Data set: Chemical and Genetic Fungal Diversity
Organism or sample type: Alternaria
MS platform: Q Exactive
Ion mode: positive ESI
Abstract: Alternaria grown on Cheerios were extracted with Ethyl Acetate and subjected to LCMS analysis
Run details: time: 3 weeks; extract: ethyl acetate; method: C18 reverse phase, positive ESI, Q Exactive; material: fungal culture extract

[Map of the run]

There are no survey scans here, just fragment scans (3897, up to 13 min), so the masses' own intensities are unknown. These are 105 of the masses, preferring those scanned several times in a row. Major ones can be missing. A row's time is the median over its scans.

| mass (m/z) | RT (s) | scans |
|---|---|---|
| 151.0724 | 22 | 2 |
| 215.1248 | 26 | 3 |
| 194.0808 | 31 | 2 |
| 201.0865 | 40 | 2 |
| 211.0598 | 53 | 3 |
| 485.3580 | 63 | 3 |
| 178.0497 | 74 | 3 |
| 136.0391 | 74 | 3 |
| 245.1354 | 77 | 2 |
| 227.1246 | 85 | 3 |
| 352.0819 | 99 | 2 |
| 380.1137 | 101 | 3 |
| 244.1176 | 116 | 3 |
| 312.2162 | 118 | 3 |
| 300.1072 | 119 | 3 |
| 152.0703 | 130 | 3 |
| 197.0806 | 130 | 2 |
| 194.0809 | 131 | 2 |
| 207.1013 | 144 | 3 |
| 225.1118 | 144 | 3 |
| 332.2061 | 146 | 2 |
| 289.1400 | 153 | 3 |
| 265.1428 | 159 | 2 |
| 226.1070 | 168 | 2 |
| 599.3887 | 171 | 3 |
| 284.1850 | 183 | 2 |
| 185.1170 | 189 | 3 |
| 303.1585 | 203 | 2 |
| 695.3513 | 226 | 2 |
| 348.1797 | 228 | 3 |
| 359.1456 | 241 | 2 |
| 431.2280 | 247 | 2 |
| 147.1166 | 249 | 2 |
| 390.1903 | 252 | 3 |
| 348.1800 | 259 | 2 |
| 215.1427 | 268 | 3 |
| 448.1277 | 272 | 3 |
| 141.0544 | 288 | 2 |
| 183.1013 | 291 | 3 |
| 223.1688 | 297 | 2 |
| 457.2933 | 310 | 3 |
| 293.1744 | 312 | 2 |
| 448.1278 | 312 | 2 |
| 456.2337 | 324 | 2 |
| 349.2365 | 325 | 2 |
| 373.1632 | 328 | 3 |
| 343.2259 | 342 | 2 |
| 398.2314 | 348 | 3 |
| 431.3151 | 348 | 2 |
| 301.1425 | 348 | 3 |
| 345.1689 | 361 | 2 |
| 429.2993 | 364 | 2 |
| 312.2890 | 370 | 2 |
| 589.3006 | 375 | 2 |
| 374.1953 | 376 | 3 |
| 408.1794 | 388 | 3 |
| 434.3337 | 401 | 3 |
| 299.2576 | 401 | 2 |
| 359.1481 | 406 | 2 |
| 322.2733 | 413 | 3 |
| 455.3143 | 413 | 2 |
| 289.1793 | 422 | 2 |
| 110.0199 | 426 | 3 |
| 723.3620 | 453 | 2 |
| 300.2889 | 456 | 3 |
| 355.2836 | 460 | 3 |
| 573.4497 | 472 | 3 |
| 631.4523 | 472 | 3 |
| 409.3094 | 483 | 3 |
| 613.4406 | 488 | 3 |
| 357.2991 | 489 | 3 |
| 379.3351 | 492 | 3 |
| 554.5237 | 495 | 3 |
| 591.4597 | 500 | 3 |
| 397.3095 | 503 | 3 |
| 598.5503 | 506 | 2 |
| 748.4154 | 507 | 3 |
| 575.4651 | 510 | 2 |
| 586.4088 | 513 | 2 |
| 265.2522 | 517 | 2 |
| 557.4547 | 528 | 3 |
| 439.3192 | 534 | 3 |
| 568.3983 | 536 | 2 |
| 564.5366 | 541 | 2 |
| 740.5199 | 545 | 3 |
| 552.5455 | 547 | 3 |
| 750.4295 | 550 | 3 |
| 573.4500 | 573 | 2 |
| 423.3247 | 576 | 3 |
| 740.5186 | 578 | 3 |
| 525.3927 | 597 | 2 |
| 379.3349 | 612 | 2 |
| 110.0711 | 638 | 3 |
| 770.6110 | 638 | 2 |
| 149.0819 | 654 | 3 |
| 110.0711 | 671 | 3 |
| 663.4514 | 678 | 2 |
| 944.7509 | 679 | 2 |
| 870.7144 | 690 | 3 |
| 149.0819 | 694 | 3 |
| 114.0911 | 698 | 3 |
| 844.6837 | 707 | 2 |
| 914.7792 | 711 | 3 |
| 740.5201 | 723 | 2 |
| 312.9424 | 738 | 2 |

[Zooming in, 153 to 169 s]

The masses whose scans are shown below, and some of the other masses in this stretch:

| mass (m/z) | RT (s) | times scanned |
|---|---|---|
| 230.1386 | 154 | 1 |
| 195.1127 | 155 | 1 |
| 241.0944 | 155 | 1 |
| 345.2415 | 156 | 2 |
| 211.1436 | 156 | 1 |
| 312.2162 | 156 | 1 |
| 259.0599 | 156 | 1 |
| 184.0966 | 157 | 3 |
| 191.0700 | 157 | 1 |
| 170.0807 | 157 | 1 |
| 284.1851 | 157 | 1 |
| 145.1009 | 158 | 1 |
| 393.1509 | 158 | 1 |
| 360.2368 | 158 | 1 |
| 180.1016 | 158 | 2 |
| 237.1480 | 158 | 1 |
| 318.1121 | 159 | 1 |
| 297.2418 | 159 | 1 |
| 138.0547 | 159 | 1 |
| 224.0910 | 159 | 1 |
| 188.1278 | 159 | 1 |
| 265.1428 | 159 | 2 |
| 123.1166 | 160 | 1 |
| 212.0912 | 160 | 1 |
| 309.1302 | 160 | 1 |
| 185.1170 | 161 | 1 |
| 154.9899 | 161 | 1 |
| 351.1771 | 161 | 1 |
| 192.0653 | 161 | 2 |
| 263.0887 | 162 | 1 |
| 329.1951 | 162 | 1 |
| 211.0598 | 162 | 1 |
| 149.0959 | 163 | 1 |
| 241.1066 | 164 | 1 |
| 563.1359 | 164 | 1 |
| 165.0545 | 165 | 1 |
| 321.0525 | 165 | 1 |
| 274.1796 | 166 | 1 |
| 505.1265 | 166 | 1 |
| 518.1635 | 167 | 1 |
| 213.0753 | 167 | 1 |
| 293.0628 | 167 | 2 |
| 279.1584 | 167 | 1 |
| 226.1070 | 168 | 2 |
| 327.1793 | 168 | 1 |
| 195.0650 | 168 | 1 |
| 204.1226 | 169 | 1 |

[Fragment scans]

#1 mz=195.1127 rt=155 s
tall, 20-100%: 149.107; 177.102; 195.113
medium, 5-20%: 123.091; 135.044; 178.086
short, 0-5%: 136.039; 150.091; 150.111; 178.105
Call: Composition C10H15N2O2+; not identified further.
Candidates for C10H14N2O2 [M+H]+, with the chance of each:
  11% 3-ethyl-4-(1H-imidazol-5-ylmethyl)oxolan-2-one, CCC1C(=O)OCC1Cc1cnc[nH]1
  7% Laccarin, CC(O)=C1C(O)=NC2C1=NCCC2C
  4% 3-(4,5,6,7-tetrahydro-1H-benzimidazol-2-yl)propanoic acid, O=C(O)CCc1nc2c([nH]1)CCCC2
  78% something else
Peak formulas, by exact mass:
  123.091 = C7H11N2+ loss of C3H4O2
  135.044 = C8H7O2+ loss of C2H8N2
  149.107 = C9H13N2+ loss of CH2O2
  177.102 = C10H13N2O+ loss of H2O
  178.086 = C10H12NO2+ loss of NH3
  195.113 = C10H15N2O2+ (precursor)

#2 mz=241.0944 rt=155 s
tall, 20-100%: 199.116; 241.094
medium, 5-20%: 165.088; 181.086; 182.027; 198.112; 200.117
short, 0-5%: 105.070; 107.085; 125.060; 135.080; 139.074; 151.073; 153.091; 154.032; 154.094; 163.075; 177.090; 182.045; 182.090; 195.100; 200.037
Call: Composition C12H14N2NaO2+; not identified further. This ion alone may not settle the call.

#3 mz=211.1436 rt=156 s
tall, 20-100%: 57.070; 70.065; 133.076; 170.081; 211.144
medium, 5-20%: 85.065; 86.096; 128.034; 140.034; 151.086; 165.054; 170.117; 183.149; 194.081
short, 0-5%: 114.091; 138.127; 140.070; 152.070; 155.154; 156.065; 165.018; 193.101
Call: [M+H]+ of C11H18N2O2; a weak lead is Cyclo(proline-leucine), CC(C)CC1NC(=O)C2CCCN2C1=O or something close to it.
Candidates for C11H18N2O2 [M+H]+, with the chance of each:
  38% Cyclo(proline-leucine), CC(C)CC1NC(=O)C2CCCN2C1=O
  62% something else
Peak formulas, by exact mass:
  57.070 = C4H9+
  70.065 = C4H8N+
  85.065 = C5H9O+
  86.096 = C5H12N+
  114.091 = C6H12NO+ loss of C5H7NO
  133.076 = C8H9N2+
  138.127 = C9H16N+ loss of C2H3NO2
  140.070 = C7H10NO2+ loss of C4H9N
  151.086 = C8H11N2O+ loss of C3H8O
  152.070 = C8H10NO2+ loss of C3H9N
  155.154 = C9H19N2+ loss of C2O2
  170.117 = C9H16NO2+ loss of C2H3N
  183.149 = C10H19N2O+ loss of CO
  211.144 = C11H19N2O2+ (precursor)

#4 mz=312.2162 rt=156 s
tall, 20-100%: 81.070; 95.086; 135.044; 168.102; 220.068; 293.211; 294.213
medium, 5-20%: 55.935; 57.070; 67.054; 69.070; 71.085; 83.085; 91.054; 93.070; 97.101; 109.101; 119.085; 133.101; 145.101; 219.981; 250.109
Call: Tentative composition C17H30NO4+.
Peak formulas, by exact mass:
  57.070 = C4H9+
  67.054 = C5H7+
  69.070 = C5H9+
  71.085 = C5H11+
  81.070 = C6H9+
  83.085 = C6H11+
  91.054 = C7H7+
  93.070 = C7H9+
  95.086 = C7H11+
  97.101 = C7H13+
  109.101 = C8H13+
  119.085 = C9H11+
  135.044 = C8H7O2+
  145.101 = C11H13+
  168.102 = C9H14NO2+

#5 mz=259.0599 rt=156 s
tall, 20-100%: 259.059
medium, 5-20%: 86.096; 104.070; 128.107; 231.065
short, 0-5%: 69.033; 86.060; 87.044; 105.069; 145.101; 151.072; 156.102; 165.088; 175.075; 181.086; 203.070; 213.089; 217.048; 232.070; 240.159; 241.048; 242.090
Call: Precursor loses CO to 231.065. By mass alone: 105.069 C8H9+, 104.070 C4H10NO2+, 87.044 C4H7O2+, 86.060 C4H8NO+, 69.033 C4H5O+.

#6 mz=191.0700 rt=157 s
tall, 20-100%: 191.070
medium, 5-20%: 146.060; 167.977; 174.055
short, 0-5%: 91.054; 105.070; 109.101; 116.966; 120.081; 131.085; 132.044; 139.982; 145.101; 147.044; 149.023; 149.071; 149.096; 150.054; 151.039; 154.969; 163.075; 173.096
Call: By mass alone: 131.085 C10H11+.

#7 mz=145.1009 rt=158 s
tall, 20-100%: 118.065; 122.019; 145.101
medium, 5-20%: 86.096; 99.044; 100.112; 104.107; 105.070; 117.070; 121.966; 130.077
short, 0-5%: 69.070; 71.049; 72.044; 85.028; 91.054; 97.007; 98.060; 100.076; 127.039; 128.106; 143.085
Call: Precursor loses C2H4 to 117.070. By mass alone: 117.070 C9H9+, 105.070 C8H9+.

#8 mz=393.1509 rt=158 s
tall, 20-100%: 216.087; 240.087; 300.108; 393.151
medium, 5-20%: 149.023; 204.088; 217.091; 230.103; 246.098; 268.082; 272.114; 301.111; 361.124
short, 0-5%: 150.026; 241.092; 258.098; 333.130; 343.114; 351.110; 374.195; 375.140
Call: Tentatively COC(=O)NC(C(=O)OC)C(O)Cc1c(C)nc2n(C)c3nc[nH]c3c(=O)n12 (C16H20N6O6, [M+H]+).
Candidates for C16H20N6O6 [M+H]+, with the chance of each:
  67% COC(=O)NC(C(=O)OC)C(O)Cc1c(C)nc2n(C)c3nc[nH]c3c(=O)n12
  3% COC(=O)NC(CC(O)c1c(C)nc2n(C)c3nc[nH]c3c(=O)n12)C(=O)OC (in silico)
  30% something else
Peak formulas, by exact mass:
  149.023 = C8H5O3+
  204.088 = C9H10N5O+
  216.087 = C10H10N5O+
  230.103 = C11H12N5O+
  240.087 = C12H10N5O+
  246.098 = C11H12N5O2+
  258.098 = C12H12N5O2+
  268.082 = C13H10N5O2+
  272.114 = C13H14N5O2+
  300.108 = C14H14N5O3+ loss of C2H7NO3
  361.124 = C15H17N6O5+ loss of CH4O
  375.140 = C16H19N6O5+ loss of H2O
  393.151 = C16H21N6O6+ (precursor)

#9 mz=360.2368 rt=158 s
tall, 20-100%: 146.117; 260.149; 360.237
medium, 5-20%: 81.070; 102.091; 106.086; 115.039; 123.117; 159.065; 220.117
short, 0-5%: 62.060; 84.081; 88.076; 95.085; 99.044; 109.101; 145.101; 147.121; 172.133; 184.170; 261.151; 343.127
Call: C18H34NO6+; most likely C18H33NO6 as [M+H]+. No structure assigned. Likely class: Fatty Acyls.
Candidates for C18H33NO6 [M+H]+, with the chance of each:
  13% COC(=O)CCC(=O)OCCOCCN1C(C)(C)CC(O)CC1(C)C (in silico)
  7% COC(=O)CCC(=O)OC1CC(C)(C)N(OCC(C)(C)O)C(C)(C)C1
  80% something else
Peak formulas, by exact mass:
  62.060 = C2H8NO+
  81.070 = C6H9+
  84.081 = C5H10N+
  102.091 = C5H12NO+
  106.086 = C4H12NO2+
  115.039 = C5H7O3+
  123.117 = C9H15+
  146.117 = C7H16NO2+
  159.065 = C7H11O4+
  172.133 = C9H18NO2+
  220.117 = C9H18NO5+
  260.149 = C12H22NO5+
  360.237 = C18H34NO6+ (precursor)

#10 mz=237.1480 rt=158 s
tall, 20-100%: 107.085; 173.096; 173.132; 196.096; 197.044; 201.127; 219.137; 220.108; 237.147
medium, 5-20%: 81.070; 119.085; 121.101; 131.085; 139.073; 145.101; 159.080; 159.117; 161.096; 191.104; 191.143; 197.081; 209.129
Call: Composition C14H21O3+; not identified further.
Peak formulas, by exact mass:
  81.070 = C6H9+
  107.085 = C8H11+
  119.085 = C9H11+
  131.085 = C10H11+
  145.101 = C11H13+ loss of C3H8O3
  159.080 = C11H11O+
  159.117 = C12H15+ loss of C2H6O3
  161.096 = C11H13O+ loss of C3H8O2
  173.096 = C12H13O+
  173.132 = C13H17+ loss of CH2O2 + H2O
  191.143 = C13H19O+ loss of CH2O2
  201.127 = C14H17O+ loss of 2 H2O
  219.137 = C14H19O2+ loss of H2O
  237.147 = C14H21O3+ (precursor)

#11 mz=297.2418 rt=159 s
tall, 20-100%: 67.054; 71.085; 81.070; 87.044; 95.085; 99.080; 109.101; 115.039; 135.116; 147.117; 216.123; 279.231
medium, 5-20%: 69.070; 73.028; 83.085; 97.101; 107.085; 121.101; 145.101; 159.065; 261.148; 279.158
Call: Composition C18H33O3+; not identified further.
Peak formulas, by exact mass:
  67.054 = C5H7+
  69.070 = C5H9+
  71.085 = C5H11+
  73.028 = C3H5O2+
  81.070 = C6H9+
  83.085 = C6H11+
  87.044 = C4H7O2+
  95.085 = C7H11+
  97.101 = C7H13+
  99.080 = C6H11O+
  107.085 = C8H11+
  109.101 = C8H13+
  115.039 = C5H7O3+
  135.116 = C10H15+
  145.101 = C11H13+
  279.231 = C18H31O2+ loss of H2O

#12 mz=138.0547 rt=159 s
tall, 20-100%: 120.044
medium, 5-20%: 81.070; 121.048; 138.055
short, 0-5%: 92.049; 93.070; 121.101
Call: Composition C7H8NO2+; not identified further.
Peak formulas, by exact mass:
  120.044 = C7H6NO+ loss of H2O
  138.055 = C7H8NO2+ (precursor)

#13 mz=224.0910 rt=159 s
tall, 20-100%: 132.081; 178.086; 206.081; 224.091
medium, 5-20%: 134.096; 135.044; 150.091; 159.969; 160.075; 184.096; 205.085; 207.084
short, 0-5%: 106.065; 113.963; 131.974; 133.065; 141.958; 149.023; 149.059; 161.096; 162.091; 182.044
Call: C11H14NO4+; most likely C11H13NO4 as [M+H]+. No structure assigned.
Peak formulas, by exact mass:
  132.081 = C9H10N+ loss of C2H4O4
  134.096 = C9H12N+ loss of C2H2O4
  135.044 = C8H7O2+ loss of C3H7NO2
  150.091 = C9H12NO+ loss of C2H2O3
  160.075 = C10H10NO+ loss of CH2O2 + H2O
  162.091 = C10H12NO+ loss of CH2O3
  178.086 = C10H12NO2+ loss of CH2O2
  182.044 = C8H8NO4+ loss of C3H6
  206.081 = C11H12NO3+ loss of H2O
  224.091 = C11H14NO4+ (precursor)

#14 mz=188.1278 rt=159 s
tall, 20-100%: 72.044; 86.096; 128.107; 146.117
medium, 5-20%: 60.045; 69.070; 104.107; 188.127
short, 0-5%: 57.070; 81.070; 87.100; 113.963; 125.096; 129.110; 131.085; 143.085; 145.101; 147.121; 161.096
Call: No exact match. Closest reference: N-(5-acetamidopentyl)acetamide, CC(=O)NCCCCCNC(C)=O ([M+H]+ 187.1441), shifted by +0.9840 (+O -HN). Ion C9H18NO3+, neutral C9H17NO3. Probably NH replaced by O (such as amide to acid); the site is not known. Treat the relationship as a lead only.
Peak formulas, by exact mass:
  60.045 = C2H6NO+
  69.070 = C5H9+
  72.044 = C3H6NO+
  86.096 = C5H12N+
  104.107 = C5H14NO+ loss of C4H4O2
  128.107 = C7H14NO+ loss of C2H4O2
  146.117 = C7H16NO2+ loss of C2H2O
  188.127 = C9H18NO3+ (precursor)

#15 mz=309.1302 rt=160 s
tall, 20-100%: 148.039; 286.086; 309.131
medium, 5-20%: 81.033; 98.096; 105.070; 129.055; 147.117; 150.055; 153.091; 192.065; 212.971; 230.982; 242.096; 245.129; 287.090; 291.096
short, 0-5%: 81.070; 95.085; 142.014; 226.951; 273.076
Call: Tentative composition C14H22NaO6+. This ion alone may not settle the call.

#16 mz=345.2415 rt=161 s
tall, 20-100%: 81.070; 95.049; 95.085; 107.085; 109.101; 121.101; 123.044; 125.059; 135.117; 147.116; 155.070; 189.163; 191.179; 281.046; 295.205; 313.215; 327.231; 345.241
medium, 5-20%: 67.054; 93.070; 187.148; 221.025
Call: Composition C22H33O3+; not identified further.
Peak formulas, by exact mass:
  67.054 = C5H7+
  81.070 = C6H9+
  93.070 = C7H9+
  95.049 = C6H7O+
  95.085 = C7H11+
  107.085 = C8H11+
  109.101 = C8H13+
  123.044 = C7H7O2+
  125.059 = C7H9O2+
  135.117 = C10H15+
  155.070 = C8H11O3+
  187.148 = C14H19+
  189.163 = C14H21+
  191.179 = C14H23+
  295.205 = C21H27O+
  313.215 = C21H29O2+ loss of CH4O
  327.231 = C22H31O2+ loss of H2O
  345.241 = C22H33O3+ (precursor)

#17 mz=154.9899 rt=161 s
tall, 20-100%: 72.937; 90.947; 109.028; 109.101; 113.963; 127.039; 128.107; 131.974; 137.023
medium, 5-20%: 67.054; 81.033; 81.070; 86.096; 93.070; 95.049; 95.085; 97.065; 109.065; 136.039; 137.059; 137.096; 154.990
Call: Likely iron adduct ion: FeC4H7N2O+.

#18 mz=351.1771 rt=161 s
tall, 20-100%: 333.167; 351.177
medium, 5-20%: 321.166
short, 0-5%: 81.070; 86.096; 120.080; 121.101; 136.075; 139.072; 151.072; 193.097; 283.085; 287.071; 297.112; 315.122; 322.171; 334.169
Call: C17H28NaO6+; most likely C17H28O6 as [M+Na]+. No structure assigned.
Peak formulas, by exact mass:
  81.070 = C6H9+
  139.072 = C6H12NaO2+
  151.072 = C7H12NaO2+
  321.166 = C16H26NaO5+ loss of CH2O
  333.167 = C17H26NaO5+ loss of H2O
  351.177 = C17H28NaO6+ (precursor)

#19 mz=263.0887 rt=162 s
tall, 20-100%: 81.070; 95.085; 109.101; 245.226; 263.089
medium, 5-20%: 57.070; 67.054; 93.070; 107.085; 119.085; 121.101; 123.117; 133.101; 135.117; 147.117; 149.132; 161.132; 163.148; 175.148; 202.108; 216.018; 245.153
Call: By mass alone: 135.117 C10H15+, 123.117 C9H15+, 119.085 C9H11+, 109.101 C8H13+, 107.085 C8H11+, 95.085 C7H11+, 93.070 C7H9+, 81.070 C6H9+, 67.054 C5H7+, 57.070 C4H9+.

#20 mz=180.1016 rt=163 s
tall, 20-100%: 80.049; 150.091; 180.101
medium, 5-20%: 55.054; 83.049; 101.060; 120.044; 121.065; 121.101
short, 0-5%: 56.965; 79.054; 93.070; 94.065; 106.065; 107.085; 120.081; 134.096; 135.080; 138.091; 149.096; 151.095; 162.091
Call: Composition C10H14NO2+; not identified further.
Peak formulas, by exact mass:
  55.054 = C4H7+
  79.054 = C6H7+
  80.049 = C5H6N+
  83.049 = C5H7O+ loss of C5H7NO
  93.070 = C7H9+ loss of C3H5NO2
  94.065 = C6H8N+ loss of C4H6O2
  101.060 = C5H9O2+ loss of C5H5N
  106.065 = C7H8N+ loss of C3H6O2
  107.085 = C8H11+ loss of C2H3NO2
  120.044 = C7H6NO+ loss of C3H8O
  120.081 = C8H10N+ loss of C2H4O2
  121.065 = C8H9O+ loss of C2H5NO
  134.096 = C9H12N+ loss of CH2O2
  135.080 = C9H11O+ loss of CH3NO
  138.091 = C8H12NO+ loss of C2H2O
  150.091 = C9H12NO+ loss of CH2O
  162.091 = C10H12NO+ loss of H2O
  180.101 = C10H14NO2+ (precursor)

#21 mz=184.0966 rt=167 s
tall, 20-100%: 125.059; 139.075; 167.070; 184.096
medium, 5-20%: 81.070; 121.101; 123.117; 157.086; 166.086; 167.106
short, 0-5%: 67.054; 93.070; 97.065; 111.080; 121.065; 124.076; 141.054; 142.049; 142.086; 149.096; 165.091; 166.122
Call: C9H14NO3+; most likely C9H13NO3 as [M+H]+. No structure assigned.
Candidates for C9H13NO3 [M+H]+, with the chance of each:
  20% 3-Aipta, CC(=O)C1=C(O)C(C(C)C)NC1=O
  80% something else
Peak formulas, by exact mass:
  67.054 = C5H7+
  81.070 = C6H9+
  93.070 = C7H9+ loss of C2H5NO3
  97.065 = C6H9O+ loss of C3H5NO2
  111.080 = C7H11O+ loss of C2H3NO2
  121.065 = C8H9O+ loss of CH5NO2
  124.076 = C7H10NO+ loss of C2H4O2
  125.059 = C7H9O2+ loss of C2H5NO
  139.075 = C8H11O2+ loss of CH3NO
  141.054 = C7H9O3+ loss of C2H5N
  142.049 = C6H8NO3+ loss of C3H6
  142.086 = C7H12NO2+ loss of C2H2O
  157.086 = C8H13O3+ loss of HCN
  166.086 = C9H12NO2+ loss of H2O
  167.070 = C9H11O3+ loss of NH3
  184.096 = C9H14NO3+ (precursor)

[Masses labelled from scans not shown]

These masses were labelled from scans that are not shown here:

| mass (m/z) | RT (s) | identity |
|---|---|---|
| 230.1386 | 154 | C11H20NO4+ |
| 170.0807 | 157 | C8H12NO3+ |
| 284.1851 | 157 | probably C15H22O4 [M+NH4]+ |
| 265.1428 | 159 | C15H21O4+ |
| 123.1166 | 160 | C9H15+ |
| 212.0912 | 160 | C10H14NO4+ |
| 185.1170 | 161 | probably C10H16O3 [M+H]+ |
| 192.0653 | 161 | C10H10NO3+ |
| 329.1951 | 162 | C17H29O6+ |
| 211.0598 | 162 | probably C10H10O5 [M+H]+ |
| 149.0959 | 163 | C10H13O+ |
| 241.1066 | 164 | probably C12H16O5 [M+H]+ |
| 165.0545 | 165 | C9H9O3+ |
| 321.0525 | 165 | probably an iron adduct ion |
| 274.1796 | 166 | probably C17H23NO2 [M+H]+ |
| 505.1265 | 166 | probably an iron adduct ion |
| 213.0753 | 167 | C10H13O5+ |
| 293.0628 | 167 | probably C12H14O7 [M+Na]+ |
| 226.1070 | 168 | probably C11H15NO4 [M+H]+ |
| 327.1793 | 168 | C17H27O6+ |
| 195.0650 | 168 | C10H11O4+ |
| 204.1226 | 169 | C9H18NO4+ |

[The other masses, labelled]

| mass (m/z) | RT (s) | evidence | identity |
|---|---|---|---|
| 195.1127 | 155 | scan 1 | C10H15N2O2+ |
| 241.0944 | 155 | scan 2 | probably C12H14N2NaO2+ |
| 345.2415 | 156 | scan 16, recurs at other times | C22H33O3+ (perhaps background, or a peak's tail) |
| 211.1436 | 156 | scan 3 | tentatively Cyclo(proline-leucine) or an isomer, C11H18N2O2 [M+H]+ |
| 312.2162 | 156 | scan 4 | tentatively C17H30NO4+ |
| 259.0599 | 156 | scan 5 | not assigned |
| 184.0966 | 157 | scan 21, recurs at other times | probably C9H13NO3 [M+H]+ (perhaps background, or a peak's tail) |
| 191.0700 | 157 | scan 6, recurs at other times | not assigned (perhaps background, or a peak's tail) |
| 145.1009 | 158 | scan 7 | not assigned |
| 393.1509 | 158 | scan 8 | tentatively COC(=O)NC(C(=O)OC)C(O)Cc1c(C)nc2n(C)c3nc[nH]c3c(=O)n12, C16H20N6O6 [M+H]+ |
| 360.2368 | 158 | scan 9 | probably C18H33NO6 [M+H]+ |
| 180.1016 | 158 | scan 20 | C10H14NO2+ |
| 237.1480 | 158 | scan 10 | C14H21O3+ |
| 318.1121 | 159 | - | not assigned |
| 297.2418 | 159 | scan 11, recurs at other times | C18H33O3+ (perhaps background, or a peak's tail) |
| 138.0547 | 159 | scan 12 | C7H8NO2+ |
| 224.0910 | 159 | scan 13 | probably C11H13NO4 [M+H]+ |
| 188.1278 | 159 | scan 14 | probably C9H17NO3 [M+H]+ |
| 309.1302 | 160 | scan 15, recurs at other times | tentatively C14H22NaO6+ (perhaps background, or a peak's tail) |
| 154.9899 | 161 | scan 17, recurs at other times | probably an iron adduct ion (perhaps background, or a peak's tail) |
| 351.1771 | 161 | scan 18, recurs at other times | probably C17H28O6 [M+Na]+ (perhaps background, or a peak's tail) |
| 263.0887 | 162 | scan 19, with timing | probably [M+Na]+ of the molecule that gives 241.1066 (C12H16O5) |
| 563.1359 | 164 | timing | probably [2M+Na]+ of the molecule that gives 293.0628 (C12H14O7) |
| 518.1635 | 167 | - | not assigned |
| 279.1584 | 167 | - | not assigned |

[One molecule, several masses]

- At 164 s, 2 masses probably come from one molecule, C12H16O5: 241.1066 [M+H]+ and 263.0887 [M+Na]+.
- At 167 s, 2 masses probably come from one molecule, C12H14O7: 293.0628 [M+Na]+ and 563.1359 [2M+Na]+.